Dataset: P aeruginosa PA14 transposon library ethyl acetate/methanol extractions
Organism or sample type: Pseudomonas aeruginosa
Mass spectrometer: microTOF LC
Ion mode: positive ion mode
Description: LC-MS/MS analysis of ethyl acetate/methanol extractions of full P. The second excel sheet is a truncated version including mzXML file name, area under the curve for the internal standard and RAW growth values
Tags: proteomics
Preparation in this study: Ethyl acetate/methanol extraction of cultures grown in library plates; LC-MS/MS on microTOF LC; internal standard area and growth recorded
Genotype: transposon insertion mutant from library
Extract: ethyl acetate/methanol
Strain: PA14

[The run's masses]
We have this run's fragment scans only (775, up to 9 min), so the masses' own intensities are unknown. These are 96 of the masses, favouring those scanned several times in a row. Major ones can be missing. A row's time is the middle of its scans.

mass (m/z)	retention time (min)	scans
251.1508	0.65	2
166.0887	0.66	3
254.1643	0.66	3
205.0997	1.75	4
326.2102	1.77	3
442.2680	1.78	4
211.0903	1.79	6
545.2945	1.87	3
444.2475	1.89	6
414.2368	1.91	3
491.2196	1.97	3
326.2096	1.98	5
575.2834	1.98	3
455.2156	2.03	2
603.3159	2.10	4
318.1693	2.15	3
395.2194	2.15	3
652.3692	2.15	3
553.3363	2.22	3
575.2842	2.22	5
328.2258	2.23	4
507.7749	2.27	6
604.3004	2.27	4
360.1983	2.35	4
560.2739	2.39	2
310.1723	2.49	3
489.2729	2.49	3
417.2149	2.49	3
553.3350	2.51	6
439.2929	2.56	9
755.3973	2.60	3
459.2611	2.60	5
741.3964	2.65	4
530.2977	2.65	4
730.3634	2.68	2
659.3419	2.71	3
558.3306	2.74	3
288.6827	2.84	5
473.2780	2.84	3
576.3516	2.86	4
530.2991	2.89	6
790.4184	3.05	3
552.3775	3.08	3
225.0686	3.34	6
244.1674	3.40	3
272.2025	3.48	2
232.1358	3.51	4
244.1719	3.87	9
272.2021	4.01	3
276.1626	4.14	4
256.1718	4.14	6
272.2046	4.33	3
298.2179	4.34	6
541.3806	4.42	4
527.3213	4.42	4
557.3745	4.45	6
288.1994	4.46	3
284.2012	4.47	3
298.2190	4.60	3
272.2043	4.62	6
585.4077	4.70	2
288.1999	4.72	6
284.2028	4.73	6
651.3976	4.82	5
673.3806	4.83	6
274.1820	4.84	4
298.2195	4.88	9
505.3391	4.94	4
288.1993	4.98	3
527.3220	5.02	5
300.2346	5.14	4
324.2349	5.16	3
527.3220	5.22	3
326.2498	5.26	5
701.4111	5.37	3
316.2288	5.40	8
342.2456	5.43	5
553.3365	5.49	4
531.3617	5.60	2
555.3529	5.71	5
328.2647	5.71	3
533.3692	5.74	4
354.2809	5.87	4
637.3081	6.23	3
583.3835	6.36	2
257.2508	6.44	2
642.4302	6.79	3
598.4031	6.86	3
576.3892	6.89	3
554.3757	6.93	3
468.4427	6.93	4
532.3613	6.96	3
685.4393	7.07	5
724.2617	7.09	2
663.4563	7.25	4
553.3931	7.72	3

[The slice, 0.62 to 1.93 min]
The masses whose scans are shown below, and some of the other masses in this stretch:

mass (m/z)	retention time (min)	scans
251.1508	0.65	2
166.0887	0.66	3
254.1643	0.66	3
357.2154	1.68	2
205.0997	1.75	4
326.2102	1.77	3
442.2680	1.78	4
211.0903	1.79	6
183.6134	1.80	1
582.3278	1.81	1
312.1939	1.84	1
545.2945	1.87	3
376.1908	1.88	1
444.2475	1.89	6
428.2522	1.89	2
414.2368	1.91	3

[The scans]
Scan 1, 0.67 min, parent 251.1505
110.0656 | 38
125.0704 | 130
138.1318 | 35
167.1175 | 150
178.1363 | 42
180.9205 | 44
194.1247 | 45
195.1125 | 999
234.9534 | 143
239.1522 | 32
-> Ion C12H19N4O2+, likely [M+H]+ of C12H18N4O2; structure open. This scan alone may not settle the call.
Fragment ions: 125.0704 C6H9N2O+ | 167.1175 C9H15N2O+ (loss of C3H4N2O) | 195.1125 C10H15N2O2+ (loss of C2H4N2)
Possible structures for C12H18N4O2 [M+H]+ (probability): Cyclo(histidyl-leucyl), CC(C)CC1NC(=O)C(Cc2cnc[nH]2)NC1=O (0.30) | not listed (0.70)

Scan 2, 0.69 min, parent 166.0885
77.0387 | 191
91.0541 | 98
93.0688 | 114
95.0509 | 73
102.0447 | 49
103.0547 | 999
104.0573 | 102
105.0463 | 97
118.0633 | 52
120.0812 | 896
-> [M+H]+ of C9H11NO2; best candidate, uncertain: Phenylalanine, NC(Cc1ccccc1)C(=O)O.
Fragment ions: 77.0387 C6H5+ (loss of C3H7NO2) | 91.0541 C7H7+ (loss of C2H5NO2) | 93.0688 C7H9+ (loss of C2H3NO2) | 95.0509 C6H7O+ (loss of C3H5NO) | 103.0547 C8H7+ (loss of CH5NO2) | 118.0633 C8H8N+ (loss of CH4O2) | 120.0812 C8H10N+ (loss of CH2O2)
Possible structures for C9H11NO2 [M+H]+ (probability): Phenylalanine, NC(Cc1ccccc1)C(=O)O (0.67) | not listed (0.33)

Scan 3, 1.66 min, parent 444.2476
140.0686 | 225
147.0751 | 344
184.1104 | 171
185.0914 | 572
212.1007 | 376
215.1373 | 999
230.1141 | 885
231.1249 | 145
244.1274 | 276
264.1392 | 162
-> Ion C19H34N5O7+, likely [M+H]+ of C19H33N5O7; structure open. This scan alone may not settle the call.
Fragment ions: 184.1104 C13H14N+ | 185.0914 C8H13N2O3+ | 230.1141 C9H16N3O4+
Possible structures for C19H33N5O7 [M+H]+ (probability): CC(C)C(NC(=O)C1CCCN1C(=O)C(NC(=O)C(N)CCC(N)=O)C(C)O)C(=O)O (in silico) (0.11) | not listed (0.89)

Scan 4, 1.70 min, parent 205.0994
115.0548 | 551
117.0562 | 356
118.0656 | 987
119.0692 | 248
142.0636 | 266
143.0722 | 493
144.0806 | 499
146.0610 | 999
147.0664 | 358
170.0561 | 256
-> Likely Tryptophan, NC(Cc1c[nH]c2ccccc12)C(=O)O (C11H12N2O2, [M+H]+).
Fragment ions: 115.0548 C9H7+ (loss of C2H6N2O2) | 118.0656 C8H8N+ (*c1c[nH]c2ccccc12) | 142.0636 C10H8N+ (loss of CH5NO2) | 144.0806 C10H10N+ (loss of CH3NO2) | 146.0610 C9H8NO+ (loss of C2H5NO)
Possible structures for C11H12N2O2 [M+H]+ (probability): Tryptophan, NC(Cc1c[nH]c2ccccc12)C(=O)O (0.70) | not listed (0.30)

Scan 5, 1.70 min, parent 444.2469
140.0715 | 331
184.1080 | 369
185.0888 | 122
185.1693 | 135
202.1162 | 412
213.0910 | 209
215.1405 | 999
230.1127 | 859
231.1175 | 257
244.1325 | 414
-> Ion C19H34N5O7+, likely [M+H]+ of C19H33N5O7; structure open.
Fragment ions: 140.0715 C7H10NO2+ | 184.1080 C8H14N3O2+ | 202.1162 C8H16N3O3+ | 213.0910 C14H13O2+ | 230.1127 C9H16N3O4+ | 244.1325 C15H18NO2+
Possible structures for C19H33N5O7 [M+H]+ (probability): CC(C)C(NC(=O)C1CCCN1C(=O)C(NC(=O)C(N)CCC(N)=O)C(C)O)C(=O)O (in silico) (0.14) | CC(C)C(NC(=O)C1CCCN1C(=O)C(CCC(N)=O)NC(=O)C(N)C(C)O)C(=O)O (in silico) (0.03) | not listed (0.83)

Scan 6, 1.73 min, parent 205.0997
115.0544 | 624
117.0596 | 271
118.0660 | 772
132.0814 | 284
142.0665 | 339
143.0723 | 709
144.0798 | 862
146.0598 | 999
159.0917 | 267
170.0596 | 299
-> Likely Tryptophan, NC(Cc1c[nH]c2ccccc12)C(=O)O (C11H12N2O2, [M+H]+). Likely class: Indoles and derivatives.
Fragment ions: 115.0544 C9H7+ (loss of C2H6N2O2) | 118.0660 C8H8N+ (*c1c[nH]c2ccccc12) | 132.0814 C9H10N+ (*Cc1c[nH]c2ccccc12) | 142.0665 C10H8N+ (loss of CH5NO2) | 144.0798 C10H10N+ (loss of CH3NO2) | 146.0598 C9H8NO+ (loss of C2H5NO) | 159.0917 C10H11N2+ tryptophan immonium | 170.0596 C11H8NO+ (loss of H2O + NH3)
Possible structures for C11H12N2O2 [M+H]+ (probability): Tryptophan, NC(Cc1c[nH]c2ccccc12)C(=O)O (0.71) | not listed (0.29)

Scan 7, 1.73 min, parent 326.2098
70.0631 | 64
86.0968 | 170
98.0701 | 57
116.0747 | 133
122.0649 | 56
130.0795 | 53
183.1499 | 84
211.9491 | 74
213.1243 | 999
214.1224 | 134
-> Best ion formula, uncertain: C16H28N3O4+. This scan alone may not settle the call.
Fragment ions: 86.0968 C5H12N+ | 98.0701 C4H8N3+ | 183.1499 C10H19N2O+ | 213.1243 C10H17N2O3+ | 214.1224 C14H16NO+
Possible structures for C16H27N3O4 [M+H]+ (probability): Ile-Pro-Pro, CCC(C)C(N)C(=O)N1CCCC1C(=O)N1CCCC1C(=O)O (0.24) | Leu-Pro-Pro, CC(C)CC(N)C(=O)N1CCCC1C(=O)N1CCCC1C(=O)O (0.22) | not listed (0.54)

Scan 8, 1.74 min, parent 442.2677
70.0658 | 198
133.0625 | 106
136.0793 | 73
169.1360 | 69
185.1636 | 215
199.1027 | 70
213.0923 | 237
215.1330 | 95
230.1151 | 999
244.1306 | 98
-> Ion C20H36N5O6+, likely [M+H]+ of C20H35N5O6; structure open. This scan alone may not settle the call.
Fragment ions: 70.0658 C4H8N+ | 133.0625 C4H9N2O3+ | 185.1636 C10H21N2O+ | 199.1027 C4H15N4O5+ | 213.0923 C14H13O2+ | 244.1306 C10H18N3O4+
Possible structures for C20H35N5O6 [M+H]+ (probability): CCC(C)C(N)C(=O)NC(C(=O)N1CCCC1C(=O)NC(CC(N)=O)C(=O)O)C(C)C (in silico) (0.08) | CC(C)CC(N)C(=O)NC(C(=O)N1CCCC1C(=O)NC(CC(N)=O)C(=O)O)C(C)C (in silico) (0.04) | not listed (0.88)

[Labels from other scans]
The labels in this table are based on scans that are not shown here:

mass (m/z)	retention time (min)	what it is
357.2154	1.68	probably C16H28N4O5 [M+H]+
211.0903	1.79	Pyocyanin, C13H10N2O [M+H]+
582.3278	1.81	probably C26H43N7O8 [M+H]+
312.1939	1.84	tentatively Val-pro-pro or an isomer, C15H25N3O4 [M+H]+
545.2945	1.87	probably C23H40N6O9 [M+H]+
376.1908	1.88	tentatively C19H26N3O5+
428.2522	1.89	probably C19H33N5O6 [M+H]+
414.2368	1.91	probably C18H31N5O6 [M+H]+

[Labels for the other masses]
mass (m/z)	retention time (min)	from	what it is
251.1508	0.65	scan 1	probably C12H18N4O2 [M+H]+
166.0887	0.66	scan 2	tentatively Phenylalanine, C9H11NO2 [M+H]+
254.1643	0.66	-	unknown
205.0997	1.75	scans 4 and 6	likely Tryptophan, C11H12N2O2 [M+H]+
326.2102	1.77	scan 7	tentatively C16H28N3O4+
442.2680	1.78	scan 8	probably C20H35N5O6 [M+H]+
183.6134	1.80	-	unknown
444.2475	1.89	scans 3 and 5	probably C19H33N5O7 [M+H]+